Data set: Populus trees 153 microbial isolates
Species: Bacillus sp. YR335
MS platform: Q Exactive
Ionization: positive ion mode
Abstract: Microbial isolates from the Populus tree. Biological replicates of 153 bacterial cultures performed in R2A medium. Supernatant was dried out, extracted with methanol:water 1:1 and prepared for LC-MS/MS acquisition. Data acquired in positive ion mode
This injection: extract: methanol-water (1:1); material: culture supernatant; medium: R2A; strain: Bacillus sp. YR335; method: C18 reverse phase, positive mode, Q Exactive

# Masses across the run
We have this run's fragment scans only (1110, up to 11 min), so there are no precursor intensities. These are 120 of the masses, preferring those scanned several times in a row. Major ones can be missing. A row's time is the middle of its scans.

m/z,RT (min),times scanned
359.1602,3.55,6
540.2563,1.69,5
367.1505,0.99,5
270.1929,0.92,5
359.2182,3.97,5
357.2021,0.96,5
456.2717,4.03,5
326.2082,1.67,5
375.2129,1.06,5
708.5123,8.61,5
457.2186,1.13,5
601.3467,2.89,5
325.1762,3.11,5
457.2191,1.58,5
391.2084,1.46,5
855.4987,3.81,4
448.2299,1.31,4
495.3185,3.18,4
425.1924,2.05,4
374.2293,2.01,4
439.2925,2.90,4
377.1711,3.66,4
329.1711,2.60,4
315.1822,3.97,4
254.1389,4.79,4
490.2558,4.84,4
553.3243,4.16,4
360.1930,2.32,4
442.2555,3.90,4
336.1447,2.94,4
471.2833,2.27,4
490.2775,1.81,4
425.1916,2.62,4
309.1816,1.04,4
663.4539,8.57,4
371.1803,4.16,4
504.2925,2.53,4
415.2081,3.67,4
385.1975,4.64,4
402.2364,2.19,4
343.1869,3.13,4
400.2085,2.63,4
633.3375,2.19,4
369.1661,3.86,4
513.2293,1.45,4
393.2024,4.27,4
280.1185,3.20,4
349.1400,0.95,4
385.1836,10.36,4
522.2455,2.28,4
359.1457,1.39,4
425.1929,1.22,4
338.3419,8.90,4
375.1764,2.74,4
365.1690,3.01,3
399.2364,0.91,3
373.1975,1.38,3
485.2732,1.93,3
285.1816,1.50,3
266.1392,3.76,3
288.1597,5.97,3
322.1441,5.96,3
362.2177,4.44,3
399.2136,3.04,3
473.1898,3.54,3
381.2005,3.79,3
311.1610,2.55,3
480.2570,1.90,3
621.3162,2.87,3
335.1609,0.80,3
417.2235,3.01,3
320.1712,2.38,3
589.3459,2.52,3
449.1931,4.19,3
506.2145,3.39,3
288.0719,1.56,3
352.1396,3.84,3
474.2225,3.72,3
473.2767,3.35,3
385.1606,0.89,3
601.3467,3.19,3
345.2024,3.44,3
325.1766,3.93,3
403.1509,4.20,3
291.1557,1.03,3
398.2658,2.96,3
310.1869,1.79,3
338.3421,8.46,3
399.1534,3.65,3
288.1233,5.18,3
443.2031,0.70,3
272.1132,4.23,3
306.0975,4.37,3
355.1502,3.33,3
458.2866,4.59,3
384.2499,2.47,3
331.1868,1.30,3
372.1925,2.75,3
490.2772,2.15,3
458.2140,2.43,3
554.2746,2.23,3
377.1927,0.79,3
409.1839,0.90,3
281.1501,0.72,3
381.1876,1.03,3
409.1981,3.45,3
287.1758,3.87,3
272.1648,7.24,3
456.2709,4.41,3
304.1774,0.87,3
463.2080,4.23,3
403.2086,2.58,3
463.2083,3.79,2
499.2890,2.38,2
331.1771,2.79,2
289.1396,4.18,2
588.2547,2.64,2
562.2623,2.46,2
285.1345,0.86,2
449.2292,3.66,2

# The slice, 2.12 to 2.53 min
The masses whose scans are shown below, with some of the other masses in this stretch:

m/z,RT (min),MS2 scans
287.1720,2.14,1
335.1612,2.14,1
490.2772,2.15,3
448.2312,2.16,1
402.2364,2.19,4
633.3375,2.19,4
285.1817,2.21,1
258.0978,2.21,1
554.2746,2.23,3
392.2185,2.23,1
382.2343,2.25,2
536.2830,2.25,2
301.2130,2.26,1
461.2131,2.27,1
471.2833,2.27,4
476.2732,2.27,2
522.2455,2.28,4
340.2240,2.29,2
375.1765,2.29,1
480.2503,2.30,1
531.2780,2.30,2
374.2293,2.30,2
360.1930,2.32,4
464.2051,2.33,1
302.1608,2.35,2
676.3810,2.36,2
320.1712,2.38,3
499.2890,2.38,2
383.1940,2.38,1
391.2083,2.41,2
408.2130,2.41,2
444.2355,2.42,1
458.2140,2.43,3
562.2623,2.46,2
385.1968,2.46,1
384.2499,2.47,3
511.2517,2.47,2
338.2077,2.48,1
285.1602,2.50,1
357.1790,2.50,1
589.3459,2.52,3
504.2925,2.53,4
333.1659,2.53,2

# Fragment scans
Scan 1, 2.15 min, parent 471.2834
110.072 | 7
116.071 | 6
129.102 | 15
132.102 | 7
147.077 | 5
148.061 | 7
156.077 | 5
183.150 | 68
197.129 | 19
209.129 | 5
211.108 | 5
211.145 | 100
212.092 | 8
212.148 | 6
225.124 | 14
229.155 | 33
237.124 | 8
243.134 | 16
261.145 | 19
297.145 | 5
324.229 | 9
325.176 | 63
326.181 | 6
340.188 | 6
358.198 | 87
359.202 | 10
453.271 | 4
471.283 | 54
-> C22H39N4O7+; most likely C22H38N4O7 as [M+H]+. No structure assigned. Confidence 0.94. Class: Polypeptides.
Peak formulas, by exact mass:
110.072: C5H8N3+
116.071: C5H10NO2+
129.102: C6H13N2O+
132.102: C6H14NO2+
147.077: C5H11N2O3+
148.061: C5H10NO4+
156.077: C6H10N3O2+
183.150: C10H19N2O+
197.129: C10H17N2O2+
209.129: C11H17N2O2+
211.108: C10H15N2O3+
211.145: C11H19N2O2+
212.092: C10H14NO4+
225.124: C11H17N2O3+
229.155: C11H21N2O3+
237.124: C12H17N2O3+
243.134: C11H19N2O4+
261.145: C11H21N2O5+
297.145: C14H21N2O5+
324.229: C17H30N3O3+
325.176: C16H25N2O5+
340.188: C16H26N3O5+
358.198: C16H28N3O6+
453.271: C22H37N4O6+ (H2O lost)
471.283: C22H39N4O7+ (precursor)

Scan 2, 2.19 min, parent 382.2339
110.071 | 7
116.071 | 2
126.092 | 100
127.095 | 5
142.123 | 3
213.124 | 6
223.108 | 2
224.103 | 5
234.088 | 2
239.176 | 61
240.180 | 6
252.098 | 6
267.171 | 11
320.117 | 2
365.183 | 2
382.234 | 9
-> Best ion formula, uncertain: C19H32N3O5+. This ion alone may not settle the call. Confidence 0.75.
Peak formulas, by exact mass:
110.071: C5H8N3+
126.092: C7H12NO+
213.124: C10H17N2O3+
224.103: C10H14N3O3+
239.176: C13H23N2O2+
252.098: C11H14N3O4+
267.171: C14H23N2O3+
382.234: C19H32N3O5+ (precursor)

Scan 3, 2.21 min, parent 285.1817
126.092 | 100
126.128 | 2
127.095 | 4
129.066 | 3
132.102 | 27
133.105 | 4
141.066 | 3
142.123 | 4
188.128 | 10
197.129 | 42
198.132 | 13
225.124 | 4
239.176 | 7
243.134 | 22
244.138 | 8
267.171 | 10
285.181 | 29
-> Losses from the precursor: C3H6 to 243.134. Ranked ion formulas (unconfirmed): C14H25N2O4+, score 0.87. Top candidate: [M+H]+ of C14H24N2O4. If C14H25N2O4+: peaks explained: 267.171 C14H23N2O3+, 243.134 C11H19N2O4+, 239.176 C13H23N2O2+, 197.129 C10H17N2O2+, 188.128 C9H18NO3+, 142.123 C8H16NO+, 132.102 C6H14NO2+, 126.092 C7H12NO+.

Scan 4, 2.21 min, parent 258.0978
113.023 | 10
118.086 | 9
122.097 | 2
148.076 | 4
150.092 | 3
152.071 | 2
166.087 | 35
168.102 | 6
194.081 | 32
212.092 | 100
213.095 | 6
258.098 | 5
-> The ion is C11H16NO6+. Confidence 1.00. Class: Carboxylic acids and derivatives.
Peak formulas, by exact mass:
113.023: C5H5O3+
118.086: C5H12NO2+
166.087: C9H12NO2+ (C2H4O4 lost)
168.102: C9H14NO2+ (C2H2O4 lost)
194.081: C10H12NO3+ (CH2O2 + H2O lost)
212.092: C10H14NO4+ (CH2O2 lost)
258.098: C11H16NO6+ (precursor)

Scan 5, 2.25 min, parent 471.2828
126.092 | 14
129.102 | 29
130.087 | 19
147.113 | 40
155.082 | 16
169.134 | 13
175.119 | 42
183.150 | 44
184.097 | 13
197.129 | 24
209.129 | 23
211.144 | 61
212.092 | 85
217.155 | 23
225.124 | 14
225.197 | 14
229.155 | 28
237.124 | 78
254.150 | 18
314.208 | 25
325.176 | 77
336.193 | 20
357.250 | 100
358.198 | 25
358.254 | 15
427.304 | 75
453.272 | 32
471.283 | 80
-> C22H39N4O7+; most likely C22H38N4O7 as [M+H]+. No structure assigned. Confidence 0.92. Class: Polypeptides.
Peak formulas, by exact mass:
126.092: C7H12NO+
129.102: C6H13N2O+
130.087: C6H12NO2+
147.113: C6H15N2O2+
155.082: C7H11N2O2+
169.134: C9H17N2O+
175.119: C6H15N4O2+
183.150: C10H19N2O+
184.097: C9H14NO3+
197.129: C10H17N2O2+
209.129: C11H17N2O2+
211.144: C11H19N2O2+
212.092: C10H14NO4+
217.155: C10H21N2O3+
225.124: C11H17N2O3+
225.197: C13H25N2O+
229.155: C11H21N2O3+
237.124: C12H17N2O3+
254.150: C12H20N3O3+
314.208: C15H28N3O4+
325.176: C16H25N2O5+
336.193: C17H26N3O4+
357.250: C17H33N4O4+
358.198: C16H28N3O6+
453.272: C22H37N4O6+ (H2O lost)
471.283: C22H39N4O7+ (precursor)

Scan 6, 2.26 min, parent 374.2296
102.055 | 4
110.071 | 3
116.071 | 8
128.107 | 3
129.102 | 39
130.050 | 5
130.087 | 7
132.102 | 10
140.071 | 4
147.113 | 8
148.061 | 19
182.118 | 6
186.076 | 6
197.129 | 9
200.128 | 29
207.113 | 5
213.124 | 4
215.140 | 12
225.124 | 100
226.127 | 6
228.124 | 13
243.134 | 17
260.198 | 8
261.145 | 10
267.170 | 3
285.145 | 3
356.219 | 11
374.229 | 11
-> C17H32N3O6+; most likely C17H31N3O6 as [M+H]+. No structure assigned. Confidence 0.96.
Peak formulas, by exact mass:
116.071: C5H10NO2+
129.102: C6H13N2O+
130.050: C5H8NO3+
130.087: C6H12NO2+
132.102: C6H14NO2+
140.071: C7H10NO2+
147.113: C6H15N2O2+
148.061: C5H10NO4+
182.118: C10H16NO2+
186.076: C8H12NO4+
197.129: C10H17N2O2+
200.128: C10H18NO3+
213.124: C10H17N2O3+
215.140: C10H19N2O3+
225.124: C11H17N2O3+
228.124: C11H18NO4+
243.134: C11H19N2O4+
260.198: C12H26N3O3+
261.145: C11H21N2O5+
356.219: C17H30N3O5+ (H2O lost)
374.229: C17H32N3O6+ (precursor)

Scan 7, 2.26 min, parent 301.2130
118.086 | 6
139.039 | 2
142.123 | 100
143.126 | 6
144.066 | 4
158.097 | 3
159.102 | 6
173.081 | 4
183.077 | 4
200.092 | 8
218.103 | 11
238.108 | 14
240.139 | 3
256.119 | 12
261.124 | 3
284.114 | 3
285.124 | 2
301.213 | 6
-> Best ion formula, uncertain: C15H29N2O4+. Confidence 0.56.
Peak formulas, by exact mass:
118.086: C5H12NO2+
142.123: C8H16NO+
144.066: C6H10NO3+
159.102: C8H15O3+
200.092: C9H14NO4+
301.213: C15H29N2O4+ (precursor)

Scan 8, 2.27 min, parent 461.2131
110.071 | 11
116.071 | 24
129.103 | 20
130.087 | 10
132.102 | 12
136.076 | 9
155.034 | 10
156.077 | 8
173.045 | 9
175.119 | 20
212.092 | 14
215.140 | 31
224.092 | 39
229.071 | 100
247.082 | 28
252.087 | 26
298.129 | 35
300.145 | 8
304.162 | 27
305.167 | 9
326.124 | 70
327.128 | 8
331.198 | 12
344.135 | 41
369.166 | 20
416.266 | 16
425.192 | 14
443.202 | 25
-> Losses from the precursor: H2O to 443.202, 2 H2O to 425.192. Ranked ion formulas (unconfirmed): C20H33N2O10+, score 0.78. Top candidate: [M+H]+ of C20H32N2O10. If C20H33N2O10+: assigned ions: 443.202 C20H31N2O9+, 425.192 C20H29N2O8+, 369.166 C17H25N2O7+, 344.135 C15H22NO8+, 326.124 C15H20NO7+, 300.145 C14H22NO6+, 298.129 C14H20NO6+, 252.087 C12H14NO5+, 247.082 C10H15O7+, 229.071 C10H13O6+, 224.092 C11H14NO4+, 215.140 C10H19N2O3+, 212.092 C10H14NO4+, 173.045 C7H9O5+, 155.034 C7H7O4+, 136.076 C8H10NO+, 132.102 C6H14NO2+, 130.087 C6H12NO2+, 129.103 C6H13N2O+, 116.071 C5H10NO2+.

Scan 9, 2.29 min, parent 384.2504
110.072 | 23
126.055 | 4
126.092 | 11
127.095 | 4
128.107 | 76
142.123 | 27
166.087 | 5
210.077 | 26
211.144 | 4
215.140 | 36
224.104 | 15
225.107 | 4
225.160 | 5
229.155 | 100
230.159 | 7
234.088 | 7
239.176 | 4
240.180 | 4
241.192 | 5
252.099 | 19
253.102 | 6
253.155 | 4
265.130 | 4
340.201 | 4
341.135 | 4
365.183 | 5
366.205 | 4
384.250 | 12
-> C19H34N3O5+; most likely C19H33N3O5 as [M+H]+. No structure assigned. Confidence 0.94.
Peak formulas, by exact mass:
110.072: C5H8N3+
126.092: C7H12NO+
128.107: C7H14NO+
142.123: C8H16NO+
166.087: C9H12NO2+
210.077: C10H12NO4+
215.140: C10H19N2O3+
224.104: C10H14N3O3+
225.160: C12H21N2O2+
229.155: C11H21N2O3+
239.176: C13H23N2O2+
241.192: C13H25N2O2+
252.099: C13H16O5+•
253.155: C13H21N2O3+
384.250: C19H34N3O5+ (precursor)

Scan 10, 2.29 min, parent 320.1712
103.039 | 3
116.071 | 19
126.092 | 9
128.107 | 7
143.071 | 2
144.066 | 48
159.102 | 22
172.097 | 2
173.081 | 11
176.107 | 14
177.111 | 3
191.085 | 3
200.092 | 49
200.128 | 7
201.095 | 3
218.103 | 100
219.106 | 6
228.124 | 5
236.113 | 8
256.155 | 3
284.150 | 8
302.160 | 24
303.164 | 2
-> C14H26NO7+; most likely C14H25NO7 as [M+H]+. No structure assigned. Confidence 0.89. Class: Carboxylic acids and derivatives.
Peak formulas, by exact mass:
116.071: C5H10NO2+
126.092: C7H12NO+
128.107: C7H14NO+
144.066: C6H10NO3+
159.102: C8H15O3+
173.081: C8H13O4+
176.107: C11H14NO+
200.092: C9H14NO4+
200.128: C10H18NO3+
218.103: C9H16NO5+
228.124: C11H18NO4+ (C3H8O3 lost)
236.113: C9H18NO6+ (C5H8O lost)
284.150: C14H22NO5+ (2 H2O lost)
302.160: C14H24NO6+ (H2O lost)

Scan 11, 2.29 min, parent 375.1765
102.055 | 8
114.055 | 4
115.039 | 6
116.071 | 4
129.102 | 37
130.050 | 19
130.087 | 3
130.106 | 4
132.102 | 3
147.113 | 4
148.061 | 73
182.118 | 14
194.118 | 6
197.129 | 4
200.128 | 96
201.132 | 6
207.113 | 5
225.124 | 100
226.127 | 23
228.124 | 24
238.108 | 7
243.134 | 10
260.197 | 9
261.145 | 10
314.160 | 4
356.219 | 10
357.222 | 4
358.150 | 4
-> C16H27N2O8+; most likely C16H26N2O8 as [M+H]+. No structure assigned. Confidence 0.96.
Peak formulas, by exact mass:
102.055: C4H8NO2+
115.039: C5H7O3+
116.071: C5H10NO2+
129.102: C6H13N2O+
130.050: C5H8NO3+
147.113: C6H15N2O2+
148.061: C5H10NO4+
182.118: C10H16NO2+
194.118: C11H16NO2+
197.129: C10H17N2O2+
200.128: C10H18NO3+
207.113: C11H15N2O2+
225.124: C11H17N2O3+
228.124: C11H18NO4+
238.108: C12H16NO4+
243.134: C11H19N2O4+
261.145: C11H21N2O5+
314.160: C15H24NO6+ (CH3NO2 lost)
Possible structures for C16H26N2O8 [M+H]+ (probability):
CC(C)CC(NC(=O)CCCC(=O)O)C(=O)NC(CCC(=O)O)C(=O)O (in silico) (0.07)
CCC(C)C(NC(=O)CCCC(=O)O)C(=O)NC(CCC(=O)O)C(=O)O (in silico) (0.03)
not listed (0.90)

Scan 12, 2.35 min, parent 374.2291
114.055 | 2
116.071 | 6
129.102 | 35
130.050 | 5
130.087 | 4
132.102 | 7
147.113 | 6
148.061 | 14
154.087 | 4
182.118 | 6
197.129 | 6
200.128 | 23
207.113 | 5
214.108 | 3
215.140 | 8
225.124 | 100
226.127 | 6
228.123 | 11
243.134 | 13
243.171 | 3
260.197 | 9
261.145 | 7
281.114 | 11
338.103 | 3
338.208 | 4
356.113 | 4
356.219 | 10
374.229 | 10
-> C17H32N3O6+; most likely C17H31N3O6 as [M+H]+. No structure assigned. Confidence 0.96.
Peak formulas, by exact mass:
116.071: C5H10NO2+
129.102: C6H13N2O+
130.050: C5H8NO3+
132.102: C6H14NO2+
147.113: C6H15N2O2+
148.061: C5H10NO4+
154.087: C8H12NO2+
182.118: C10H16NO2+
197.129: C10H17N2O2+
200.128: C10H18NO3+
215.140: C10H19N2O3+
225.124: C11H17N2O3+
228.123: C11H18NO4+
243.134: C11H19N2O4+
260.197: C12H26N3O3+
261.145: C11H21N2O5+
356.219: C17H30N3O5+ (H2O lost)
374.229: C17H32N3O6+ (precursor)

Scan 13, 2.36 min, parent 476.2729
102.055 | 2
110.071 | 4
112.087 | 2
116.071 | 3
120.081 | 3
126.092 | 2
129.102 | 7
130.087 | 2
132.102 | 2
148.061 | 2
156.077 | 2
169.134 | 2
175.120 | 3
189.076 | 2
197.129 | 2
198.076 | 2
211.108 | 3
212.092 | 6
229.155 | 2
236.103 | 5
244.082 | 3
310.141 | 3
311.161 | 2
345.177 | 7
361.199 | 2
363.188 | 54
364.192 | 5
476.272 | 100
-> Fragments with one fitting formula: 129.102 C6H13N2O+, 116.071 C5H10NO2+, 110.071 C5H8N3+.

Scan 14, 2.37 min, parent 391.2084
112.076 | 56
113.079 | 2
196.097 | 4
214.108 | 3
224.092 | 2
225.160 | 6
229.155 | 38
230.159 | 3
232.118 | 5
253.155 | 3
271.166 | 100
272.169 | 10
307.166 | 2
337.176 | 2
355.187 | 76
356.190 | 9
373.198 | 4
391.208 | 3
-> C17H31N2O8+; most likely C17H30N2O8 as [M+H]+. No structure assigned. Confidence 0.93. Class: Carboxylic acids and derivatives.
Peak formulas, by exact mass:
112.076: C6H10NO+
225.160: C12H21N2O2+
229.155: C11H21N2O3+
232.118: C10H18NO5+
271.166: C13H23N2O4+
355.187: C17H27N2O6+ (2 H2O lost)
373.198: C17H29N2O7+ (H2O lost)
391.208: C17H31N2O8+ (precursor)

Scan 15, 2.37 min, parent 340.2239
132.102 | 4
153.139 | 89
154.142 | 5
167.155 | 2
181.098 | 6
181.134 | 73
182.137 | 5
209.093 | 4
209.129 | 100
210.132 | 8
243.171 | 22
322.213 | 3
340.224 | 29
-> C17H30N3O4+; most likely C17H29N3O4 as [M+H]+. No structure assigned. Confidence 0.98.
Peak formulas, by exact mass:
132.102: C6H14NO2+
153.139: C9H17N2+
181.098: C9H13N2O2+
181.134: C10H17N2O+
209.093: C10H13N2O3+
209.129: C11H17N2O2+
243.171: C12H23N2O3+ (C5H7NO lost)
340.224: C17H30N3O4+ (precursor)

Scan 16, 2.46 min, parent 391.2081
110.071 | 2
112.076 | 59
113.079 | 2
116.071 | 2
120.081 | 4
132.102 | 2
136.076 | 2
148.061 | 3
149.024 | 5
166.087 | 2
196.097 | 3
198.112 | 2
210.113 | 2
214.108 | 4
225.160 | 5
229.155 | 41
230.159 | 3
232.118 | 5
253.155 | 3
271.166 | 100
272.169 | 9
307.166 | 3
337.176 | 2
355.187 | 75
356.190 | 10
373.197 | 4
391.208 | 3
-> C17H31N2O8+; most likely C17H30N2O8 as [M+H]+. No structure assigned. Confidence 0.92. Class: Carboxylic acids and derivatives.
Peak formulas, by exact mass:
112.076: C6H10NO+
149.024: C8H5O3+
214.108: C10H16NO4+
225.160: C12H21N2O2+
229.155: C11H21N2O3+
232.118: C10H18NO5+
271.166: C13H23N2O4+
355.187: C17H27N2O6+ (2 H2O lost)
373.197: C17H29N2O7+ (H2O lost)
391.208: C17H31N2O8+ (precursor)

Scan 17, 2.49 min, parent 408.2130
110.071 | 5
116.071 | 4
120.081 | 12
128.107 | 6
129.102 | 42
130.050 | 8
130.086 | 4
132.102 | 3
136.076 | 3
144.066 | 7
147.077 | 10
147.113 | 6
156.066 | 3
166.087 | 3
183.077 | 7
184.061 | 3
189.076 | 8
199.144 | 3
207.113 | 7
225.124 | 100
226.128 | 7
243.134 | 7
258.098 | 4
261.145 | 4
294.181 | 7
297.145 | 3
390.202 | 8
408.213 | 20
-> C20H30N3O6+; most likely C20H29N3O6 as [M+H]+. No structure assigned. Confidence 0.99.
Peak formulas, by exact mass:
110.071: C5H8N3+
116.071: C5H10NO2+
128.107: C7H14NO+
129.102: C6H13N2O+
130.050: C5H8NO3+
130.086: C6H12NO2+
144.066: C6H10NO3+
147.077: C5H11N2O3+
147.113: C6H15N2O2+
183.077: C8H11N2O3+
189.076: C8H13O5+
207.113: C11H15N2O2+
225.124: C11H17N2O3+
243.134: C11H19N2O4+
258.098: C11H16NO6+
294.181: C15H24N3O3+
390.202: C20H28N3O5+ (H2O lost)
408.213: C20H30N3O6+ (precursor)

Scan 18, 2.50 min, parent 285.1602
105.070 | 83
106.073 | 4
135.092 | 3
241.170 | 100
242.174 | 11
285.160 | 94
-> The ion is C17H21N2O2+. Confidence 0.92.
Peak formulas, by exact mass:
105.070: C8H9+
241.170: C16H21N2+ (CO2 lost)
285.160: C17H21N2O2+ (precursor)

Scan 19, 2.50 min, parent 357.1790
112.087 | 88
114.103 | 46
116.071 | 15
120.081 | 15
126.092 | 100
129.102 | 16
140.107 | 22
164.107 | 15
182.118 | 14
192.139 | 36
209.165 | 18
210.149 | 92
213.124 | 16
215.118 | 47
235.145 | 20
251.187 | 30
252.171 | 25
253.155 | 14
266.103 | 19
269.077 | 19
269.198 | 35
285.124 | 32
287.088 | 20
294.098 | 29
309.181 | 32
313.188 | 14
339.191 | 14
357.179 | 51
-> Losses from the precursor: CO2 to 313.188. Fragments with one fitting formula: 164.107 C10H14NO+, 140.107 C8H14NO+, 129.102 C6H13N2O+, 126.092 C7H12NO+, 116.071 C5H10NO2+, 114.103 C5H12N3+, 112.087 C5H10N3+.

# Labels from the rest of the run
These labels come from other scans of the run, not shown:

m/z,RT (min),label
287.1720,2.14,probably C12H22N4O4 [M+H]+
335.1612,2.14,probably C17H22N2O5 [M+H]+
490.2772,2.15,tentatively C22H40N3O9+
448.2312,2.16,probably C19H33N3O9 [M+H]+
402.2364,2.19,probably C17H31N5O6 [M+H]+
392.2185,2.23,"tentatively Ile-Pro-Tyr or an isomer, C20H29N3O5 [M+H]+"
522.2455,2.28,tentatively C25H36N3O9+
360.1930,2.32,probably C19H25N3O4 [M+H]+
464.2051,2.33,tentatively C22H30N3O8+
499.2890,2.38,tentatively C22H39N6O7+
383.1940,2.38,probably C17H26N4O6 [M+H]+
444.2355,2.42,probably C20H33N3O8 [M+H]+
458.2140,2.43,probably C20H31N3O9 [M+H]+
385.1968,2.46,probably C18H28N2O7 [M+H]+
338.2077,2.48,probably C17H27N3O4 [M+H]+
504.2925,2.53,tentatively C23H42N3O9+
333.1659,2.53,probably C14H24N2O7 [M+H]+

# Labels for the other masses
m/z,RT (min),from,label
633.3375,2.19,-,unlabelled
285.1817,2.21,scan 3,unlabelled
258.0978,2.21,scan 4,C11H16NO6+
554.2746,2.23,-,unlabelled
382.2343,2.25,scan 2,tentatively C19H32N3O5+
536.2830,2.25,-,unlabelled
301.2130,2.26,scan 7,tentatively C15H29N2O4+
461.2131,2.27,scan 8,unlabelled
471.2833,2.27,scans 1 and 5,probably C22H38N4O7 [M+H]+
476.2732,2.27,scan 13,unlabelled
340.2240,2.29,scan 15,probably C17H29N3O4 [M+H]+
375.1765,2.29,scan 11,probably C16H26N2O8 [M+H]+
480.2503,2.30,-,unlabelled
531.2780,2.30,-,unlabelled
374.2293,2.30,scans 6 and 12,probably C17H31N3O6 [M+H]+
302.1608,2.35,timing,probably [M+H-H2O]+ of the molecule that gives 320.1712 (C14H25NO7)
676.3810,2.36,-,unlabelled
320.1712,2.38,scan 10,probably C14H25NO7 [M+H]+
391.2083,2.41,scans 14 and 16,probably C17H30N2O8 [M+H]+
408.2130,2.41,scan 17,probably C20H29N3O6 [M+H]+
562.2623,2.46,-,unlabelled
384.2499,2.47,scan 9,probably C19H33N3O5 [M+H]+
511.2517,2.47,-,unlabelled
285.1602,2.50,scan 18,C17H21N2O2+
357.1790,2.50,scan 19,unlabelled
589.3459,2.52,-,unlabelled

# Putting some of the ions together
- At 2.38 min, 2 masses probably come from one molecule, C14H25NO7: 320.1712 [M+H]+ and 302.1608 [M+H-H2O]+.